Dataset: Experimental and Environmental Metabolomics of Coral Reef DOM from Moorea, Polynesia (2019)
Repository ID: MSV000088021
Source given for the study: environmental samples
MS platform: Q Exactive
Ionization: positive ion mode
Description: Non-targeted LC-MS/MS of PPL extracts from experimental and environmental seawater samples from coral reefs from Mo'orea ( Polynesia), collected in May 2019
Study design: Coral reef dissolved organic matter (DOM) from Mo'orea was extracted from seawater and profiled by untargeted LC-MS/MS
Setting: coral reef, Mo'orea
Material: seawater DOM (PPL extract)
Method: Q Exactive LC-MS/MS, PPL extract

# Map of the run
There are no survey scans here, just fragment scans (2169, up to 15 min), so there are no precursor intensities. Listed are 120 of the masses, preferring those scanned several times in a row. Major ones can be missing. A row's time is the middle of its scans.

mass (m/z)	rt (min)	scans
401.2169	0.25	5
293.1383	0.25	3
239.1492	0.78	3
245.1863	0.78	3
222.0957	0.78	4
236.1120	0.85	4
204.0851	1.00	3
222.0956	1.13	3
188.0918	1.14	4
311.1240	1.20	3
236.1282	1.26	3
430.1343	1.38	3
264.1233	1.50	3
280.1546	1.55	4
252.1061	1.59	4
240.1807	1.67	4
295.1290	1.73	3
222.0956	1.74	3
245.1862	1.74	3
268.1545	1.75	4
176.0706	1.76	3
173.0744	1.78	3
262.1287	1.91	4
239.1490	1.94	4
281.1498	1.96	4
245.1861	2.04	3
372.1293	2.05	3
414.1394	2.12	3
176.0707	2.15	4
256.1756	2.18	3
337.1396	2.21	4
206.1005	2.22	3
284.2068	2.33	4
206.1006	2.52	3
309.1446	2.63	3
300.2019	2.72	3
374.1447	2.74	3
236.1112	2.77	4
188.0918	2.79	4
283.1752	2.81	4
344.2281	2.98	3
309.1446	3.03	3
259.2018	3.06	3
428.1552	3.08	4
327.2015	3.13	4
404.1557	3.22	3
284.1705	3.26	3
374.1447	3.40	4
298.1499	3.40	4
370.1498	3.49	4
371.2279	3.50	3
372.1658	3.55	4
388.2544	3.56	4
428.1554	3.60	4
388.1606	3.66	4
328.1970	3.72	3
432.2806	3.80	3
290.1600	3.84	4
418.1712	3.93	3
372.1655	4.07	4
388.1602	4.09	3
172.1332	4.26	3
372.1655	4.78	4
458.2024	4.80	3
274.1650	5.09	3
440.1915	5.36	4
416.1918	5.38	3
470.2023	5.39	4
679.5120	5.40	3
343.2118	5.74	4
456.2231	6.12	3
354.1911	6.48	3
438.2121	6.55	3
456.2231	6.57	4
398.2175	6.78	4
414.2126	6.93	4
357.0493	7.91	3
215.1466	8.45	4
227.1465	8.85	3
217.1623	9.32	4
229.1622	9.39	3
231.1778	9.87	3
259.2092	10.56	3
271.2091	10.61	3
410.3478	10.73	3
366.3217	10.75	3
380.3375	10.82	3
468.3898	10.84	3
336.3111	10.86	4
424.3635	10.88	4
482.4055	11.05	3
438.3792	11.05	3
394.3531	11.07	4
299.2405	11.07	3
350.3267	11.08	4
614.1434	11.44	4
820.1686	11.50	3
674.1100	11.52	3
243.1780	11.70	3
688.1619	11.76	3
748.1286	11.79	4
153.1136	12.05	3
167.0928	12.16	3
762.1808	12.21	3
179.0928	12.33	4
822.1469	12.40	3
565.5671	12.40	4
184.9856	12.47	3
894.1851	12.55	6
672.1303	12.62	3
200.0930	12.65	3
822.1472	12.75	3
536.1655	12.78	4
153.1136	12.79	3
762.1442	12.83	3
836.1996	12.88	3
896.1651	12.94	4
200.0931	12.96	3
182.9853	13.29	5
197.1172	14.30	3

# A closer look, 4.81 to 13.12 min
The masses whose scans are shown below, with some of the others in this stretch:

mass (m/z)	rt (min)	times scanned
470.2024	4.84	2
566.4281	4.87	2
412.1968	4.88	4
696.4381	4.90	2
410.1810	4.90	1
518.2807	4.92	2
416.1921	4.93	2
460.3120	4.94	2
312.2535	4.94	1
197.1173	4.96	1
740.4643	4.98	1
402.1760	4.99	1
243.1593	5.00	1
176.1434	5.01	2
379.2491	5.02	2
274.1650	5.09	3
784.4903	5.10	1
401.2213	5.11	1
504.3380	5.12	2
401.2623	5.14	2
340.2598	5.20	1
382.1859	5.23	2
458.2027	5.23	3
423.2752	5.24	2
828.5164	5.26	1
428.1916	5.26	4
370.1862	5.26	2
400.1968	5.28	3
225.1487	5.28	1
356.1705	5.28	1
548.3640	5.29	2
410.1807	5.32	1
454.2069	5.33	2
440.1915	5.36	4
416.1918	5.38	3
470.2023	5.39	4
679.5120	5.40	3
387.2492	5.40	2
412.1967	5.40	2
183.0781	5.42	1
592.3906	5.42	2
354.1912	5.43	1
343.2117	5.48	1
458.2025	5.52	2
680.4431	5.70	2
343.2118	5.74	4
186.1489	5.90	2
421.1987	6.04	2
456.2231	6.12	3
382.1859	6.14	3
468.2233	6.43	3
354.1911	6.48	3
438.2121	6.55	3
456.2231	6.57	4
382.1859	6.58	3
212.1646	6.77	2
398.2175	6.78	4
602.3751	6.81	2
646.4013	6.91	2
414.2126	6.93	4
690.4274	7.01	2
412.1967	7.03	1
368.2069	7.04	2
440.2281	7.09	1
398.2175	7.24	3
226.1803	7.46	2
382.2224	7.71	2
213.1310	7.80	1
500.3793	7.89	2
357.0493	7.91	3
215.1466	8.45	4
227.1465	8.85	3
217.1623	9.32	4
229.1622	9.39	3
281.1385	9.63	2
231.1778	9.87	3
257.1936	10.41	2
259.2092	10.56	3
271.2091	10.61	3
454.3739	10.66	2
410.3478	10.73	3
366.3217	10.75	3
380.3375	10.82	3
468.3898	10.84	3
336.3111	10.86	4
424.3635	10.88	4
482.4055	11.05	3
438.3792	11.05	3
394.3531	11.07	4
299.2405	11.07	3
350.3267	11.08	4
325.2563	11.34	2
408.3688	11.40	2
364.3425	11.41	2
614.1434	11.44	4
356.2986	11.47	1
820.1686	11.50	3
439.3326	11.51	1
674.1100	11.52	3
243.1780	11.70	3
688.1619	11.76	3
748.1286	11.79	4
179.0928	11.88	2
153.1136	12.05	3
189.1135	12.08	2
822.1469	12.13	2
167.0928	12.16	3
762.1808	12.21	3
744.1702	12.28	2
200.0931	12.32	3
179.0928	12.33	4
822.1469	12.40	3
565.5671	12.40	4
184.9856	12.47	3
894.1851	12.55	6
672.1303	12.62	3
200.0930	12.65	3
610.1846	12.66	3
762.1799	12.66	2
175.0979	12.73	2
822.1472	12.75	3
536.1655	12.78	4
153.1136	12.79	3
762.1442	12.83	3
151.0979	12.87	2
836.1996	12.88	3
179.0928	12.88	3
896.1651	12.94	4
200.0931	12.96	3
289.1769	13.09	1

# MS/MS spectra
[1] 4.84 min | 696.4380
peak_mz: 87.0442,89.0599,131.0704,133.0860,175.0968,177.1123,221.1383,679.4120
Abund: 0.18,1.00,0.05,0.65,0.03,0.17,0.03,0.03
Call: [M+NH4]+ of C30H62O16, probably HO-PEG15-OH, OCCOCCOCCOCCOCCOCCOCCOCCOCCOCCOCCOCCOCCOCCOCCO. (p = 0.89). Likely class: Organooxygen compounds.
Ranked candidates for C30H62O16 [M+NH4]+: HO-PEG15-OH, OCCOCCOCCOCCOCCOCCOCCOCCOCCOCCOCCOCCOCCOCCOCCO: 0.89; none of these: 0.11
Peaks: 177.1123 C8H17O4+; 133.0860 C6H13O3+; 131.0704 C6H11O3+; 89.0599 C4H9O2+; 87.0442 C4H7O2+

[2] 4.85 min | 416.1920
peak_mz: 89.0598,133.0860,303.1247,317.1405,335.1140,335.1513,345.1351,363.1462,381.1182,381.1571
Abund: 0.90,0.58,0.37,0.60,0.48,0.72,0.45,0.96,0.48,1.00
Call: Composition C19H30NO9+; not identified further. This scan alone may not settle the call.

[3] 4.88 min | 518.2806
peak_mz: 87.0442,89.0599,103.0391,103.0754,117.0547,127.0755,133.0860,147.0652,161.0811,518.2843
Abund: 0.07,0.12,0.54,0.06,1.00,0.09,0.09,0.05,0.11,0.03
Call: Tentatively COC(=O)COCCOCCOCCOCCOCCOCCOCCOCCOCC(=O)O (C21H40O13, [M+NH4]+). (p = 0.67). Likely class: Carboxylic acids and derivatives.
Ranked candidates for C21H40O13 [M+NH4]+: COC(=O)COCCOCCOCCOCCOCCOCCOCCOCCOCC(=O)O: 0.67; none of these: 0.33
Peaks: 518.2843 C21H44NO13+ precursor; 161.0811 C7H13O4+; 147.0652 C6H11O4+; 133.0860 C6H13O3+; 127.0755 C7H11O2+; 117.0547 C5H9O3+; 103.0754 C5H11O2+; 103.0391 C4H7O3+; 89.0599 C4H9O2+; 87.0442 C4H7O2+

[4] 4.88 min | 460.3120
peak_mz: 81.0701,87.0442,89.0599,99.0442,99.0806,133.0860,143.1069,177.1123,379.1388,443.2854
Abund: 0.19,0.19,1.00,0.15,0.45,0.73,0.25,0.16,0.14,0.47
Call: Likely formula C20H42O10 ([M+NH4]+, ion C20H46NO10+). (p = 1.00).
Peaks: 443.2854 C20H43O10+ loss of NH3; 177.1123 C8H17O4+; 143.1069 C8H15O2+; 133.0860 C6H13O3+; 99.0806 C6H11O+; 99.0442 C5H7O2+; 89.0599 C4H9O2+; 87.0442 C4H7O2+; 81.0701 C6H9+

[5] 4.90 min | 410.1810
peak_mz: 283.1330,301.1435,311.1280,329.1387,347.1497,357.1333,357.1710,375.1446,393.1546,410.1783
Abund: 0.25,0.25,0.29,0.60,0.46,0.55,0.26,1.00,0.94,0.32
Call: Likely formula C20H24O8 ([M+NH4]+, ion C20H28NO8+). (p = 0.96).
Peaks: 410.1783 C20H28NO8+ precursor; 393.1546 C20H25O8+ loss of NH3; 375.1446 C20H23O7+ loss of H2O + NH3; 357.1333 C20H21O6+ loss of 2 H2O + NH3; 347.1497 C19H23O6+ loss of CH5NO2; 329.1387 C19H21O5+; 311.1280 C19H19O4+; 301.1435 C18H21O4+; 283.1330 C18H19O3+

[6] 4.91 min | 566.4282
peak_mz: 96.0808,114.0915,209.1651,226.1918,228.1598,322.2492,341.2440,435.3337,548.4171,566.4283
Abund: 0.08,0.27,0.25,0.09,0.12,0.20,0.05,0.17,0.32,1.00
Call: Tentatively O=C1CCCCCNC(=O)CCCCCNC(=O)CCCCCNC(=O)CCCCCNC(=O)CCCCCN1 (C30H55N5O5, [M+H]+). (p = 0.56).
Ranked candidates for C30H55N5O5 [M+H]+: O=C1CCCCCNC(=O)CCCCCNC(=O)CCCCCNC(=O)CCCCCNC(=O)CCCCCN1: 0.56; none of these: 0.44
Peaks: 566.4283 C30H56N5O5+ precursor; 548.4171 C30H54N5O4+ loss of H2O; 435.3337 C24H43N4O3+; 341.2440 C18H33N2O4+; 322.2492 C18H32N3O2+; 228.1598 C12H22NO3+; 226.1918 C12H24N3O+; 209.1651 C12H21N2O+; 114.0915 C6H12NO+; 96.0808 C6H10N+

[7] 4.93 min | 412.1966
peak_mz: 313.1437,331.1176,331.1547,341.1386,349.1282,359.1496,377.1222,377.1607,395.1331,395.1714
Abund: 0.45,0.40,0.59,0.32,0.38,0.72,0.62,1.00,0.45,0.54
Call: Likely formula C20H26O8 ([M+NH4]+, ion C20H30NO8+). (p = 0.95).
Peaks: 395.1714 C20H27O8+ loss of NH3; 377.1607 C20H25O7+ loss of H2O + NH3; 359.1496 C20H23O6+ loss of 2 H2O + NH3; 349.1282 C18H21O7+; 341.1386 C20H21O5+; 331.1547 C19H23O5+; 331.1176 C18H19O6+; 313.1437 C19H21O4+

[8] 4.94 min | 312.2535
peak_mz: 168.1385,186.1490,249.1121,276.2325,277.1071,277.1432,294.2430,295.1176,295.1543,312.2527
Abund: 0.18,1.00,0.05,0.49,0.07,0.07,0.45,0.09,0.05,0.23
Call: Likely formula C18H33NO3 ([M+H]+, ion C18H34NO3+). (p = 0.77).
Peaks: 312.2527 C18H34NO3+ precursor; 294.2430 C18H32NO2+ loss of H2O; 276.2325 C18H30NO+ loss of 2 H2O; 186.1490 C10H20NO2+; 168.1385 C10H18NO+

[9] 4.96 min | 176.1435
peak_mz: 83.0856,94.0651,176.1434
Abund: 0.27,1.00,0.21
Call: Composition C12H18N+; not identified further. (p = 1.00).
Peaks: 176.1434 C12H18N+ precursor; 94.0651 C6H8N+ loss of C6H10; 83.0856 C6H11+ loss of C6H7N

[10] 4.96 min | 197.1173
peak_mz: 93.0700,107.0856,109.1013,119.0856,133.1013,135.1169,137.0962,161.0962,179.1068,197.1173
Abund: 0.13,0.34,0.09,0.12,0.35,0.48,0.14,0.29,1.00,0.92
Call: C11H16O3, seen as [M+H]+. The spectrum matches Loliolide, CC1(C)CC(O)CC2(C)OC(=O)C=C12 (MSI level 2).
Peaks: 197.1173 C11H17O3+ precursor; 179.1068 C11H15O2+ loss of H2O; 161.0962 C11H13O+ loss of 2 H2O; 137.0962 C9H13O+ loss of C2H4O2; 135.1169 C10H15+ loss of CH2O3; 133.1013 C10H13+ loss of CH2O2 + H2O; 119.0856 C9H11+ loss of C2H6O3; 109.1013 C8H13+ loss of C3H4O3; 107.0856 C8H11+ loss of C3H6O3; 93.0700 C7H9+

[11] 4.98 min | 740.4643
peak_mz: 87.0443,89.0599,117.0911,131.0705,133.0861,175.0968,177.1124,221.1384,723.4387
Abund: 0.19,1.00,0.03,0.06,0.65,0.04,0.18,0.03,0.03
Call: [M+NH4]+ of C32H66O17, probably HO-PEG16-OH, OCCOCCOCCOCCOCCOCCOCCOCCOCCOCCOCCOCCOCCOCCOCCOCCO. (p = 0.84).
Ranked candidates for C32H66O17 [M+NH4]+: HO-PEG16-OH, OCCOCCOCCOCCOCCOCCOCCOCCOCCOCCOCCOCCOCCOCCOCCOCCO: 0.84; none of these: 0.16
Peaks: 177.1124 C8H17O4+; 133.0861 C6H13O3+; 131.0705 C6H11O3+; 89.0599 C4H9O2+; 87.0443 C4H7O2+

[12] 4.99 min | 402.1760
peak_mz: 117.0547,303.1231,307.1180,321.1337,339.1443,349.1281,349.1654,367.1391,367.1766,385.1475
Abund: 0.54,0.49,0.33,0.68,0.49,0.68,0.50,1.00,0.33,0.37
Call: Likely formula C18H24O9 ([M+NH4]+, ion C18H28NO9+). (p = 0.94).
Peaks: 367.1391 C18H23O8+ loss of H2O + NH3; 349.1281 C18H21O7+ loss of 2 H2O + NH3; 339.1443 C17H23O7+ loss of CH5NO2; 321.1337 C17H21O6+; 307.1180 C16H19O6+; 303.1231 C17H19O5+; 117.0547 C5H9O3+

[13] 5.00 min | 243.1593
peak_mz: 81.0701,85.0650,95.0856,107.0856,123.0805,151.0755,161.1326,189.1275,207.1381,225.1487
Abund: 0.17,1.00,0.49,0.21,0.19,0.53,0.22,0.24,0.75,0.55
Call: Likely formula C13H22O4 ([M+H]+, ion C13H23O4+). (p = 0.95).
Peaks: 225.1487 C13H21O3+ loss of H2O; 207.1381 C13H19O2+ loss of 2 H2O; 189.1275 C13H17O+ loss of 3 H2O; 161.1326 C12H17+; 123.0805 C8H11O+; 107.0856 C8H11+; 95.0856 C7H11+; 85.0650 C5H9O+; 81.0701 C6H9+

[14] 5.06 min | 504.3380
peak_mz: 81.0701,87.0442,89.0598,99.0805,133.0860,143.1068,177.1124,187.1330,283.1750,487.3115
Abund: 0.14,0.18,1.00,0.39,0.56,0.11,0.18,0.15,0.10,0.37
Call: Likely formula C22H46O11 ([M+NH4]+, ion C22H50NO11+). (p = 0.96). Likely class: Organooxygen compounds.
Peaks: 487.3115 C22H47O11+ loss of NH3; 283.1750 C12H27O7+; 187.1330 C10H19O3+; 177.1124 C8H17O4+; 143.1068 C8H15O2+; 133.0860 C6H13O3+; 99.0805 C6H11O+; 89.0598 C4H9O2+; 87.0442 C4H7O2+; 81.0701 C6H9+

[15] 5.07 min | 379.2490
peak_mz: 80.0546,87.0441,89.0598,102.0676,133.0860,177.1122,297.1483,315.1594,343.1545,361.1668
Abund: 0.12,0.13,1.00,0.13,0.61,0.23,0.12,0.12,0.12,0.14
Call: Ion formula probably C22H35O5+. (p = 0.76).
Peaks: 87.0441 C4H7O2+

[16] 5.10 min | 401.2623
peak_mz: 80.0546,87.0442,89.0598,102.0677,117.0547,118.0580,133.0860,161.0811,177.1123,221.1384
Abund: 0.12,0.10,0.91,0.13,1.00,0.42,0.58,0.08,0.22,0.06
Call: Fragments with one fitting formula: 161.0811 C7H13O4+, 133.0860 C6H13O3+, 117.0547 C5H9O3+, 89.0598 C4H9O2+, 87.0442 C4H7O2+. Commonly read as 133.0860 (polyethylene glycol unit), 89.0598 (polyethylene glycol unit), though other structures fit.

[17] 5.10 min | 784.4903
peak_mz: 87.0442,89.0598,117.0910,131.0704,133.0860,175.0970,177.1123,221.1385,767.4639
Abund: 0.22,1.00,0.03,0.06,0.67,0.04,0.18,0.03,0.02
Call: [M+NH4]+ of C34H70O18, probably HO-PEG17-OH, OCCOCCOCCOCCOCCOCCOCCOCCOCCOCCOCCOCCOCCOCCOCCOCCOCCO. (p = 0.87). Likely class: Organooxygen compounds.
Ranked candidates for C34H70O18 [M+NH4]+: HO-PEG17-OH, OCCOCCOCCOCCOCCOCCOCCOCCOCCOCCOCCOCCOCCOCCOCCOCCOCCO: 0.87; none of these: 0.13
Peaks: 177.1123 C8H17O4+; 133.0860 C6H13O3+; 131.0704 C6H11O3+; 89.0598 C4H9O2+; 87.0442 C4H7O2+

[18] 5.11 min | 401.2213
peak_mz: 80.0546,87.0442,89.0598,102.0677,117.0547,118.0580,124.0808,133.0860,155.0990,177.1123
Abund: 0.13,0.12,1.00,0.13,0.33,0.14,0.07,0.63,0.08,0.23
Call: Ion formula probably C16H34NO10+. What was isolated is the M+1 isotope of that ion. (p = 0.52)

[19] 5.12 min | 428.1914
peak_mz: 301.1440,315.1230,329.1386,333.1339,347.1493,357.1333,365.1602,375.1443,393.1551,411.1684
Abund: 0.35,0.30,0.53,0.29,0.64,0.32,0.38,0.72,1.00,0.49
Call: Likely formula C20H26O9 ([M+NH4]+, ion C20H30NO9+). (p = 0.97).
Peaks: 393.1551 C20H25O8+ loss of H2O + NH3; 375.1443 C20H23O7+ loss of 2 H2O + NH3; 365.1602 C19H25O7+ loss of CH5NO2; 357.1333 C20H21O6+; 347.1493 C19H23O6+; 333.1339 C18H21O6+; 329.1386 C19H21O5+; 315.1230 C18H19O5+; 301.1440 C18H21O4+

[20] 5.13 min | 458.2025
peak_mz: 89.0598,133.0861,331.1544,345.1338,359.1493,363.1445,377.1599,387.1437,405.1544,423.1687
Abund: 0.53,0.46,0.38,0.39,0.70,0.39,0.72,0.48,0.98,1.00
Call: Likely formula C21H28O10 ([M+NH4]+, ion C21H32NO10+). (p = 0.96).
Peaks: 405.1544 C21H25O8+ loss of 2 H2O + NH3; 387.1437 C21H23O7+; 377.1599 C20H25O7+; 363.1445 C19H23O7+; 359.1493 C20H23O6+; 345.1338 C19H21O6+; 331.1544 C19H23O5+; 133.0861 C6H13O3+; 89.0598 C4H9O2+

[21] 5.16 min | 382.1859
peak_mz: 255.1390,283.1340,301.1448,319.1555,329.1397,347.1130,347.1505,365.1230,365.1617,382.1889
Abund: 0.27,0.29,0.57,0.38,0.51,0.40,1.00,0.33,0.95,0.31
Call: Likely formula C19H24O7 ([M+NH4]+, ion C19H28NO7+). (p = 0.97).
Peaks: 382.1889 C19H28NO7+ precursor; 347.1505 C19H23O6+ loss of H2O + NH3; 329.1397 C19H21O5+ loss of 2 H2O + NH3; 319.1555 C18H23O5+ loss of CH5NO2; 301.1448 C18H21O4+; 283.1340 C18H19O3+; 255.1390 C17H19O2+

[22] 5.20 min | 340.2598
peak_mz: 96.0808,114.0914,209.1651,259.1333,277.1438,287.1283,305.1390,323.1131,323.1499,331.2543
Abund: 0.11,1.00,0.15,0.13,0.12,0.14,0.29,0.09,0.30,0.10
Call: Likely formula C18H33N3O3 ([M+H]+, ion C18H34N3O3+). (p = 0.86).
Ranked candidates for C18H33N3O3 [M+H]+: O=C1CCCCCNC(=O)CCCCCNC(=O)CCCCCN1: 0.25; none of these: 0.75
Peaks: 209.1651 C12H21N2O+; 114.0914 C6H12NO+; 96.0808 C6H10N+

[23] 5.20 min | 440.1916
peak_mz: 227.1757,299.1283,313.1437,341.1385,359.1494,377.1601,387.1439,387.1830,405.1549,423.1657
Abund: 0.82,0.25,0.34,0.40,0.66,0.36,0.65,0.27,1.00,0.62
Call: Likely formula C21H26O9 ([M+NH4]+, ion C21H30NO9+). (p = 0.93).
Peaks: 423.1657 C21H27O9+ loss of NH3; 405.1549 C21H25O8+ loss of H2O + NH3; 387.1439 C21H23O7+ loss of 2 H2O + NH3; 377.1601 C20H25O7+ loss of CH5NO2; 359.1494 C20H23O6+; 341.1385 C20H21O5+; 313.1437 C19H21O4+; 299.1283 C18H19O4+

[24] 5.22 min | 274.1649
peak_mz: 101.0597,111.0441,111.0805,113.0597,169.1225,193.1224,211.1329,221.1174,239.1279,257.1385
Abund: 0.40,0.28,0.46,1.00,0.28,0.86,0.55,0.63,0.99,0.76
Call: Likely formula C13H20O5 ([M+NH4]+, ion C13H24NO5+). (p = 0.98).
Ranked candidates for C13H20O5 [M+NH4]+: CC1CC(C)(C2OC(=O)C(C)C(O)C2C)OC1=O: 0.37; CC(=O)C1(C)CC2(O)CC(C)(C(C)=O)OC2(C)O1: 0.08; none of these: 0.55
Peaks: 257.1385 C13H21O5+ loss of NH3; 239.1279 C13H19O4+ loss of H2O + NH3; 221.1174 C13H17O3+ loss of 2 H2O + NH3; 211.1329 C12H19O3+ loss of CH5NO2; 193.1224 C12H17O2+; 169.1225 C10H17O2+; 113.0597 C6H9O2+; 111.0805 C7H11O+; 111.0441 C6H7O2+; 101.0597 C5H9O2+

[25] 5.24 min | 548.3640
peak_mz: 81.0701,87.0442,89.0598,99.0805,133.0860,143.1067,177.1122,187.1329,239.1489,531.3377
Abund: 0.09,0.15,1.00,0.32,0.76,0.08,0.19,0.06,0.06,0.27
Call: Likely formula C24H50O12 ([M+NH4]+, ion C24H54NO12+). (p = 0.99).
Peaks: 531.3377 C24H51O12+ loss of NH3; 239.1489 C10H23O6+; 187.1329 C10H19O3+; 177.1122 C8H17O4+; 143.1067 C8H15O2+; 133.0860 C6H13O3+; 99.0805 C6H11O+; 89.0598 C4H9O2+; 87.0442 C4H7O2+; 81.0701 C6H9+

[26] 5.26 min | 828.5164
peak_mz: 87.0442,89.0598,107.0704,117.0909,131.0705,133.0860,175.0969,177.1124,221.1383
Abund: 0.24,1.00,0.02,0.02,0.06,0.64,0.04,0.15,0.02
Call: [M+NH4]+ of C36H74O19, probably OCCOCCOCCOCCOCCOCCOCCOCCOCCOCCOCCOCCOCCOCCOCCOCCOCCOCCO. (p = 0.70). Likely class: Organooxygen compounds.
Ranked candidates for C36H74O19 [M+NH4]+: OCCOCCOCCOCCOCCOCCOCCOCCOCCOCCOCCOCCOCCOCCOCCOCCOCCOCCO: 0.70; none of these: 0.30
Peaks: 177.1124 C8H17O4+; 133.0860 C6H13O3+; 131.0705 C6H11O3+; 89.0598 C4H9O2+; 87.0442 C4H7O2+

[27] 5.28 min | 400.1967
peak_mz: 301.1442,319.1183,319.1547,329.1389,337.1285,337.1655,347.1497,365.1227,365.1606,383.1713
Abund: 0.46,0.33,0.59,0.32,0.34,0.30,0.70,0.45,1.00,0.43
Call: Likely formula C19H26O8 ([M+NH4]+, ion C19H30NO8+). (p = 0.94).
Peaks: 383.1713 C19H27O8+ loss of NH3; 365.1606 C19H25O7+ loss of H2O + NH3; 347.1497 C19H23O6+ loss of 2 H2O + NH3; 337.1655 C18H25O6+ loss of CH5NO2; 337.1285 C17H21O7+; 329.1389 C19H21O5+; 319.1547 C18H23O5+; 319.1183 C17H19O6+; 301.1442 C18H21O4+

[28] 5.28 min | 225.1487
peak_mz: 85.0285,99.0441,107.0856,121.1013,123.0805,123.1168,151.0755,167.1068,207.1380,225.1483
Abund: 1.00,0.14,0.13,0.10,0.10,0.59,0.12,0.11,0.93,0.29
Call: Composition C13H21O3+; not identified further. (p = 1.00).
Peaks: 225.1483 C13H21O3+ precursor; 207.1380 C13H19O2+ loss of H2O; 167.1068 C10H15O2+ loss of C3H6O; 151.0755 C9H11O2+ loss of C4H10O; 123.1168 C9H15+; 123.0805 C8H11O+; 121.1013 C9H13+; 107.0856 C8H11+; 99.0441 C5H7O2+; 85.0285 C4H5O2+

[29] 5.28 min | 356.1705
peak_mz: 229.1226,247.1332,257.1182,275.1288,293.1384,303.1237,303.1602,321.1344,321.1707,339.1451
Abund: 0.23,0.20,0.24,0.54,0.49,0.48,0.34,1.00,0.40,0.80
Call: Composition C17H26NO7+; not identified further. (p = 1.00).
Peaks: 339.1451 C17H23O7+ loss of NH3; 321.1344 C17H21O6+ loss of H2O + NH3; 303.1237 C17H19O5+ loss of 2 H2O + NH3; 293.1384 C16H21O5+ loss of CH5NO2; 275.1288 C16H19O4+; 257.1182 C16H17O3+; 247.1332 C15H19O3+; 229.1226 C15H17O2+

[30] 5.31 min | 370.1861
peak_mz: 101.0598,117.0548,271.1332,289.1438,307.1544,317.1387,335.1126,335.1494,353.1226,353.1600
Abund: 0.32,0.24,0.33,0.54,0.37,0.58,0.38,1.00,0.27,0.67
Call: Likely formula C18H24O7 ([M+NH4]+, ion C18H28NO7+). (p = 0.98).
Peaks: 353.1600 C18H25O7+ loss of NH3; 335.1494 C18H23O6+ loss of H2O + NH3; 317.1387 C18H21O5+ loss of 2 H2O + NH3; 307.1544 C17H23O5+ loss of CH5NO2; 289.1438 C17H21O4+; 271.1332 C17H19O3+; 117.0548 C5H9O3+; 101.0598 C5H9O2+

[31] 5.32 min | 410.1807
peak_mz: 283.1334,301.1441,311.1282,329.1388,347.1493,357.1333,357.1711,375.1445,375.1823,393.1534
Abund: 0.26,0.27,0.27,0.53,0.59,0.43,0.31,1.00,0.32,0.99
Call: Composition C20H28NO8+; not identified further. (p = 1.00).
Peaks: 393.1534 C20H25O8+ loss of NH3; 375.1445 C20H23O7+ loss of H2O + NH3; 357.1333 C20H21O6+ loss of 2 H2O + NH3; 347.1493 C19H23O6+ loss of CH5NO2; 329.1388 C19H21O5+; 311.1282 C19H19O4+; 301.1441 C18H21O4+; 283.1334 C18H19O3+

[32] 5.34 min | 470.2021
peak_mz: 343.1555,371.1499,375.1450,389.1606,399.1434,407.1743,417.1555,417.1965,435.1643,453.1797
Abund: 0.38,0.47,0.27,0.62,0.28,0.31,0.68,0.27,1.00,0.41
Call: Composition C22H32NO10+; not identified further. (p = 1.00).
Peaks: 435.1643 C22H27O9+ loss of H2O + NH3; 417.1555 C22H25O8+ loss of 2 H2O + NH3; 399.1434 C22H23O7+; 389.1606 C21H25O7+; 375.1450 C20H23O7+; 371.1499 C21H23O6+; 343.1555 C20H23O5+

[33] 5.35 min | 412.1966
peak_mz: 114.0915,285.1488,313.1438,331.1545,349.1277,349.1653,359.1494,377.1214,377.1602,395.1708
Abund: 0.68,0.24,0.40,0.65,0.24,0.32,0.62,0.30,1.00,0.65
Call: Composition C20H30NO8+; not identified further. (p = 1.00).
Peaks: 395.1708 C20H27O8+ loss of NH3; 377.1602 C20H25O7+ loss of H2O + NH3; 359.1494 C20H23O6+ loss of 2 H2O + NH3; 349.1653 C19H25O6+ loss of CH5NO2; 349.1277 C18H21O7+; 331.1545 C19H23O5+; 313.1438 C19H21O4+; 285.1488 C18H21O3+

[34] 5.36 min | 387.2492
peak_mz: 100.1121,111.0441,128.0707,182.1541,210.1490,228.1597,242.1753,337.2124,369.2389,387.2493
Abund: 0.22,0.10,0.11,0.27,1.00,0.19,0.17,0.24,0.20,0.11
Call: Likely formula C19H34N2O6 ([M+H]+, ion C19H35N2O6+). (p = 1.00).
Peaks: 387.2493 C19H35N2O6+ precursor; 369.2389 C19H33N2O5+ loss of H2O; 337.2124 C18H29N2O4+; 242.1753 C13H24NO3+; 228.1597 C12H22NO3+; 210.1490 C12H20NO2+; 182.1541 C11H20NO+; 128.0707 C6H10NO2+; 111.0441 C6H7O2+; 100.1121 C6H14N+

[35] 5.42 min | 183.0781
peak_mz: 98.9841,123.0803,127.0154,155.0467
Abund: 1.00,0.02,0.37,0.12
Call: Best structure, with high confidence: Triethyl phosphate, CCOP(=O)(OCC)OCC (C6H15O4P, [M+H]+). (p = 0.98). Likely class: Organic phosphoric acids and derivatives.
Ranked candidates for C6H15O4P [M+H]+: Triethyl phosphate, CCOP(=O)(OCC)OCC: 0.98; none of these: 0.02
Peaks: 155.0467 C4H12O4P+ loss of C2H4; 127.0154 C2H8O4P+ loss of C4H8; 98.9841 H4O4P+ loss of C6H12

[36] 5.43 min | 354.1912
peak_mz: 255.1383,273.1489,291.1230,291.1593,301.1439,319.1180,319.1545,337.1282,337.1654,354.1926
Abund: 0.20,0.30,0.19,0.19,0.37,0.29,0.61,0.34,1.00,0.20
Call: Composition C18H28NO6+; not identified further. (p = 1.00).
Peaks: 354.1926 C18H28NO6+ precursor; 337.1654 C18H25O6+ loss of NH3; 319.1545 C18H23O5+ loss of H2O + NH3; 301.1439 C18H21O4+ loss of 2 H2O + NH3; 291.1593 C17H23O4+ loss of CH5NO2; 291.1230 C16H19O5+; 273.1489 C17H21O3+; 255.1383 C17H19O2+

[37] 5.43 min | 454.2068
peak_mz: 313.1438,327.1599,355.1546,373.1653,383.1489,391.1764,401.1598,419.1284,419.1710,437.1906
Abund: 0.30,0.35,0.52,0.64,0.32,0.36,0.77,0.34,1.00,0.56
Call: Likely formula C22H28O9 ([M+NH4]+, ion C22H32NO9+). (p = 0.96). Likely class: Prenol lipids.
Peaks: 419.1710 C22H27O8+ loss of H2O + NH3; 401.1598 C22H25O7+ loss of 2 H2O + NH3; 391.1764 C21H27O7+ loss of CH5NO2; 383.1489 C22H23O6+; 373.1653 C21H25O6+; 355.1546 C21H23O5+; 327.1599 C20H23O4+; 313.1438 C19H21O4+

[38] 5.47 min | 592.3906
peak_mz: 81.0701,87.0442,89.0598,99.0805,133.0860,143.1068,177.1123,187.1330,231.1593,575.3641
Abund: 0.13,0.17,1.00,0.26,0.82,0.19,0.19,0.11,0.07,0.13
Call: Likely formula C26H54O13 ([M+NH4]+, ion C26H58NO13+). (p = 0.99).
Peaks: 575.3641 C26H55O13+ loss of NH3; 231.1593 C12H23O4+; 187.1330 C10H19O3+; 177.1123 C8H17O4+; 143.1068 C8H15O2+; 133.0860 C6H13O3+; 99.0805 C6H11O+; 89.0598 C4H9O2+; 87.0442 C4H7O2+; 81.0701 C6H9+

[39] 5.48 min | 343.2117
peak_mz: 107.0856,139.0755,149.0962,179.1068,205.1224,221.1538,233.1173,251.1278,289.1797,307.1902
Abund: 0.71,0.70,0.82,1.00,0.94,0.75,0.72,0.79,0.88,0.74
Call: Likely formula C18H30O6 ([M+H]+, ion C18H31O6+). (p = 0.91).
Peaks: 307.1902 C18H27O4+ loss of 2 H2O; 289.1797 C18H25O3+ loss of 3 H2O; 221.1538 C14H21O2+; 179.1068 C11H15O2+; 149.0962 C10H13O+; 139.0755 C8H11O2+; 107.0856 C8H11+

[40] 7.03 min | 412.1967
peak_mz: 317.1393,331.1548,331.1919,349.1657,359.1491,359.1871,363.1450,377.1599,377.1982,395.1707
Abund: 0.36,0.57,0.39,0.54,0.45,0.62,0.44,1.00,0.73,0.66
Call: Likely formula C20H26O8 ([M+NH4]+, ion C20H30NO8+). (p = 0.98).
Peaks: 395.1707 C20H27O8+ loss of NH3; 377.1599 C20H25O7+ loss of H2O + NH3; 363.1450 C19H23O7+; 359.1491 C20H23O6+ loss of 2 H2O + NH3; 349.1657 C19H25O6+ loss of CH5NO2; 331.1548 C19H23O5+; 317.1393 C18H21O5+

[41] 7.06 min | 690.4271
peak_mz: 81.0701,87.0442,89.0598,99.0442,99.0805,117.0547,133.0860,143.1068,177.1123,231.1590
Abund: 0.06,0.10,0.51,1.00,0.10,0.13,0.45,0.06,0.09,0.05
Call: Likely formula C31H60O15 ([M+NH4]+, ion C31H64NO15+). (p = 0.99). Likely class: Organooxygen compounds.
Ranked candidates for C31H60O15 [M+NH4]+: C#CCOCCOCCOCCOCCOCCOCCOCCOCCOCCOCCOCCOCCOCCOCCO: 0.19; C=CC(=O)OCCOCCOCCOCCOCCOCCOCCOCCOCCOCCOCCOCCOCCOCC: 0.06; none of these: 0.75
Peaks: 231.1590 C12H23O4+; 177.1123 C8H17O4+; 143.1068 C8H15O2+; 133.0860 C6H13O3+; 117.0547 C5H9O3+; 99.0805 C6H11O+; 99.0442 C5H7O2+; 89.0598 C4H9O2+; 87.0442 C4H7O2+; 81.0701 C6H9+

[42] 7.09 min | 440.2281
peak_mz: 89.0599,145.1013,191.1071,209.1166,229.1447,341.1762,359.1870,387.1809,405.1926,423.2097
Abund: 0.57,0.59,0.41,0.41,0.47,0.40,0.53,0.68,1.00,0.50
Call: Likely formula C22H30O8 ([M+NH4]+, ion C22H34NO8+). (p = 0.90).
Peaks: 405.1926 C22H29O7+ loss of H2O + NH3; 387.1809 C22H27O6+ loss of 2 H2O + NH3; 359.1870 C21H27O5+; 341.1762 C21H25O4+; 209.1166 C12H17O3+; 191.1071 C12H15O2+; 145.1013 C11H13+; 89.0599 C4H9O2+

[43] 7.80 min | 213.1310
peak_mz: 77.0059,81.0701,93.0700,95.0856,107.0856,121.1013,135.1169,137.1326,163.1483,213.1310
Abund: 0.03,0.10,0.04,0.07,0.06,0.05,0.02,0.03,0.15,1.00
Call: Composition C12H21OS+; not identified further. (p = 0.99).
Peaks: 213.1310 C12H21OS+ precursor; 163.1483 C12H19+ loss of H2OS; 137.1326 C10H17+ loss of C2H4OS; 135.1169 C10H15+ loss of C2H6OS; 121.1013 C9H13+ loss of C3H8OS; 107.0856 C8H11+; 95.0856 C7H11+; 93.0700 C7H9+; 81.0701 C6H9+; 77.0059 C2H5OS+

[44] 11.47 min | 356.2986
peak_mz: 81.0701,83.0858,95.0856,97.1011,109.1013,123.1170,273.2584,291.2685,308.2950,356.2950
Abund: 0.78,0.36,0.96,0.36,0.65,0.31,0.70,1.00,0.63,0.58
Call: Ion C21H42NOS+; neutral C21H41NOS, RDBE 2; structure open.
Peaks: 356.2950 C21H42NOS+ precursor; 308.2950 C20H38NO+ loss of CH4S; 291.2685 C20H35O+; 273.2584 C20H33+; 123.1170 C9H15+; 109.1013 C8H13+; 97.1011 C7H13+; 95.0856 C7H11+; 83.0858 C6H11+; 81.0701 C6H9+

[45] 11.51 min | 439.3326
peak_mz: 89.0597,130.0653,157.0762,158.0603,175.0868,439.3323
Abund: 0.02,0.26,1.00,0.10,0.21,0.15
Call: Composition C28H43N2O2+; not identified further. (p = 0.94).
Peaks: 439.3323 C28H43N2O2+ precursor; 175.0868 C10H11N2O+; 158.0603 C10H8NO+; 157.0762 C10H9N2+; 130.0653 C9H8N+

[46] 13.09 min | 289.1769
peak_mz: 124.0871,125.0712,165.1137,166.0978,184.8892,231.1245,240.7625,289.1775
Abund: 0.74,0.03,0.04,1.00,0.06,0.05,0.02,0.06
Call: Likely formula C14H20N6O ([M+H]+, ion C14H21N6O+). (p = 0.94).
Peaks: 289.1775 C14H21N6O+ precursor; 231.1245 C12H15N4O+ loss of C2H6N2; 166.0978 C8H12N3O+; 165.1137 C8H13N4+; 124.0871 C6H10N3+

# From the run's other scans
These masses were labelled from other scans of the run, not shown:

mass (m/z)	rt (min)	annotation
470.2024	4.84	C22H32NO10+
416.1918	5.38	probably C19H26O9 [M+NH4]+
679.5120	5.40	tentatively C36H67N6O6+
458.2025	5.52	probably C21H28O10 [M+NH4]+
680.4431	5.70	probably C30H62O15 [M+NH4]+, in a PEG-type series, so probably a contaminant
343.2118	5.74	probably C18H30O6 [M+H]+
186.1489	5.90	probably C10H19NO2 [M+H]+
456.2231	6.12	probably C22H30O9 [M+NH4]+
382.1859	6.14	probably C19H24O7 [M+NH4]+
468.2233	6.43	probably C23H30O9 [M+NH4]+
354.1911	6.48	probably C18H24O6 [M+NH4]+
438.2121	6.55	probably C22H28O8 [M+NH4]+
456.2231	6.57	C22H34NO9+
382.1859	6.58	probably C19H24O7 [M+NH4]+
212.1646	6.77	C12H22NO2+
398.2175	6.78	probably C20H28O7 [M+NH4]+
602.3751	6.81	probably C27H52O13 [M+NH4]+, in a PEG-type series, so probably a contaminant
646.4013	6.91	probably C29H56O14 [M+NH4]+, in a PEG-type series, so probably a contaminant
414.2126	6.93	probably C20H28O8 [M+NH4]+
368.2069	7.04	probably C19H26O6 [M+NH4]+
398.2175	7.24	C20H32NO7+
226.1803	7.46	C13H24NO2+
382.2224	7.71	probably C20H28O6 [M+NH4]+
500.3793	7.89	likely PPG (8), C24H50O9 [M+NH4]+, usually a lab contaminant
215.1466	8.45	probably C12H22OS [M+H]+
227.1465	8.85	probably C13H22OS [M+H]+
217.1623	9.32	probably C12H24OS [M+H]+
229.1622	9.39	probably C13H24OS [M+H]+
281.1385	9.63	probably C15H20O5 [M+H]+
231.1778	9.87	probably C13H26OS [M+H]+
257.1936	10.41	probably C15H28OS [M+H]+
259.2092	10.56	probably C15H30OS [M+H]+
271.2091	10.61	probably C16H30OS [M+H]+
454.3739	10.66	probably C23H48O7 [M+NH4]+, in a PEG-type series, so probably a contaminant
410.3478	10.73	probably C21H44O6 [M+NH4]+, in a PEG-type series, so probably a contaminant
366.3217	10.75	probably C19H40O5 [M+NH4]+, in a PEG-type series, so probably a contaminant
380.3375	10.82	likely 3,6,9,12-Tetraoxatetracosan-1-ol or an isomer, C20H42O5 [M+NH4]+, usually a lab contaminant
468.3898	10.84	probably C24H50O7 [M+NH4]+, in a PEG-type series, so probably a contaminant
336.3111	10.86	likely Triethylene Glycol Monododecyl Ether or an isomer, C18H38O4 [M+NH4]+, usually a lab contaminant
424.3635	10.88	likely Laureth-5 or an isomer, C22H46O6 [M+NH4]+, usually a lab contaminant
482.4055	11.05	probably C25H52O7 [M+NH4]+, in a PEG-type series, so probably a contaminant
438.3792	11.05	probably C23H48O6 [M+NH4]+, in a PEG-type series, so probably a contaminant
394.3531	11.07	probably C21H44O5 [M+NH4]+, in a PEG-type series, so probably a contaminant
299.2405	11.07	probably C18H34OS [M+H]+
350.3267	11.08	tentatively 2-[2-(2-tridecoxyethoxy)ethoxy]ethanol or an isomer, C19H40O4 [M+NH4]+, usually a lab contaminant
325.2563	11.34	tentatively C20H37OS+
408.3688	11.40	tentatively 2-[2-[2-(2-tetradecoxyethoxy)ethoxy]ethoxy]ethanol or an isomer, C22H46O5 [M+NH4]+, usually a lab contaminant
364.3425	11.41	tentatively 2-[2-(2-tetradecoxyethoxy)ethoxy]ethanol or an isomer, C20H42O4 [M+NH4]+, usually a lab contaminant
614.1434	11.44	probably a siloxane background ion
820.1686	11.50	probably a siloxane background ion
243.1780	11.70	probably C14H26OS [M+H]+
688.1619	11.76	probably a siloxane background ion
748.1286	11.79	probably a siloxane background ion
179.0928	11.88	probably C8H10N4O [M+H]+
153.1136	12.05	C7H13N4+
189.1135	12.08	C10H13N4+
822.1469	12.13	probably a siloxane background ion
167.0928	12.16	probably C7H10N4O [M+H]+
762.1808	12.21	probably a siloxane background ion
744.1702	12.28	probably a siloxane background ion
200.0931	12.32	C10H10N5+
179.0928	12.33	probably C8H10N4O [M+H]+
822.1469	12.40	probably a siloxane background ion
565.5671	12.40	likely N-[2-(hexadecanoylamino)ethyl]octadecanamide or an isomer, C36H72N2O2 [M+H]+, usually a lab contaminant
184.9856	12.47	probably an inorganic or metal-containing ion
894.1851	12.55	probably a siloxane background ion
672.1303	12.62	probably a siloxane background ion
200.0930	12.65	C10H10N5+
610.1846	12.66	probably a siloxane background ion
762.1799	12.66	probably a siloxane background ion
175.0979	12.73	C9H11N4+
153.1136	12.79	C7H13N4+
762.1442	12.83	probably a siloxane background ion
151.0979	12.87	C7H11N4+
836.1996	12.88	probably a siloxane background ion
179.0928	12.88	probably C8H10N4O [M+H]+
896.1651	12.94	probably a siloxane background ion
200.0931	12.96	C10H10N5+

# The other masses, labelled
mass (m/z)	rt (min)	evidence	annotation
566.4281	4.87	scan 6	tentatively O=C1CCCCCNC(=O)CCCCCNC(=O)CCCCCNC(=O)CCCCCNC(=O)CCCCCN1, C30H55N5O5 [M+H]+, usually a lab contaminant
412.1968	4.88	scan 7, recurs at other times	probably C20H26O8 [M+NH4]+ (perhaps background, or a peak's tail)
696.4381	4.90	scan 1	likely HO-PEG15-OH, C30H62O16 [M+NH4]+, usually a lab contaminant
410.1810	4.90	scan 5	probably C20H24O8 [M+NH4]+
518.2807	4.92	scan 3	tentatively COC(=O)COCCOCCOCCOCCOCCOCCOCCOCCOCC(=O)O, C21H40O13 [M+NH4]+, usually a lab contaminant
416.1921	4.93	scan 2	probably C19H30NO9+
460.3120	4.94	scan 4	probably C20H42O10 [M+NH4]+, in a PEG-type series, so probably a contaminant
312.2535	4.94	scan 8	probably C18H33NO3 [M+H]+
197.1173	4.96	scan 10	putatively Loliolide, C11H16O3 [M+H]+
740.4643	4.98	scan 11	likely HO-PEG16-OH, C32H66O17 [M+NH4]+, usually a lab contaminant
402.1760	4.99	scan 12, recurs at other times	probably C18H24O9 [M+NH4]+ (perhaps background, or a peak's tail)
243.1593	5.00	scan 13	probably C13H22O4 [M+H]+
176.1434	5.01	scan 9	C12H18N+
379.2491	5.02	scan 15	tentatively C22H35O5+, in a PEG-type series, so probably a contaminant
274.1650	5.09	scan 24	probably C13H20O5 [M+NH4]+
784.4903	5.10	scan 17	likely HO-PEG17-OH, C34H70O18 [M+NH4]+, usually a lab contaminant
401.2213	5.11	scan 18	perhaps an isotope peak of C16H34NO10+
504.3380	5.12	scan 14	probably C22H46O11 [M+NH4]+, in a PEG-type series, so probably a contaminant
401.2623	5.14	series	probably a PEG-type polymer or detergent, in a series with steps of C2H4O
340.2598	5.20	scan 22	probably C18H33N3O3 [M+H]+
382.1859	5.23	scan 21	probably C19H24O7 [M+NH4]+
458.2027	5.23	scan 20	probably C21H28O10 [M+NH4]+
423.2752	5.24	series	probably a PEG-type polymer or detergent, in a series with steps of C2H4O
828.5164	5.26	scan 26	likely OCCOCCOCCOCCOCCOCCOCCOCCOCCOCCOCCOCCOCCOCCOCCOCCOCCOCCO, C36H74O19 [M+NH4]+, usually a lab contaminant
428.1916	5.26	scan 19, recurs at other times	probably C20H26O9 [M+NH4]+ (perhaps background, or a peak's tail)
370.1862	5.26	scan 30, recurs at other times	probably C18H24O7 [M+NH4]+ (perhaps background, or a peak's tail)
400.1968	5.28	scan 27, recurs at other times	probably C19H26O8 [M+NH4]+ (perhaps background, or a peak's tail)
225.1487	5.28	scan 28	C13H21O3+
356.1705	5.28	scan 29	C17H26NO7+
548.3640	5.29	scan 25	probably C24H50O12 [M+NH4]+, in a PEG-type series, so probably a contaminant
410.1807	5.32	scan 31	C20H28NO8+
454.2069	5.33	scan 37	probably C22H28O9 [M+NH4]+
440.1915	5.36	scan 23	probably C21H26O9 [M+NH4]+
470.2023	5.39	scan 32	C22H32NO10+
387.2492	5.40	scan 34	probably C19H34N2O6 [M+H]+
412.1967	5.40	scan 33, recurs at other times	C20H30NO8+ (perhaps background, or a peak's tail)
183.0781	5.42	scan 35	Triethyl phosphate, C6H15O4P [M+H]+, usually a lab contaminant
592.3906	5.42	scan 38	probably C26H54O13 [M+NH4]+, in a PEG-type series, so probably a contaminant
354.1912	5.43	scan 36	C18H28NO6+
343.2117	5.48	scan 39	probably C18H30O6 [M+H]+
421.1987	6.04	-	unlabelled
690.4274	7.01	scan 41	probably C31H60O15 [M+NH4]+, in a PEG-type series, so probably a contaminant
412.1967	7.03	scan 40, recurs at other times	probably C20H26O8 [M+NH4]+ (perhaps background, or a peak's tail)
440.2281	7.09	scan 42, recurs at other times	probably C22H30O8 [M+NH4]+ (perhaps background, or a peak's tail)
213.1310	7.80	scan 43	C12H21OS+
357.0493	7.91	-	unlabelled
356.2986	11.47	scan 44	C21H42NOS+
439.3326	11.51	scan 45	C28H43N2O2+
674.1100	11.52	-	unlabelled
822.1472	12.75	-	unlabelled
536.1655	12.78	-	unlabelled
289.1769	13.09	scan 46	probably C14H20N6O [M+H]+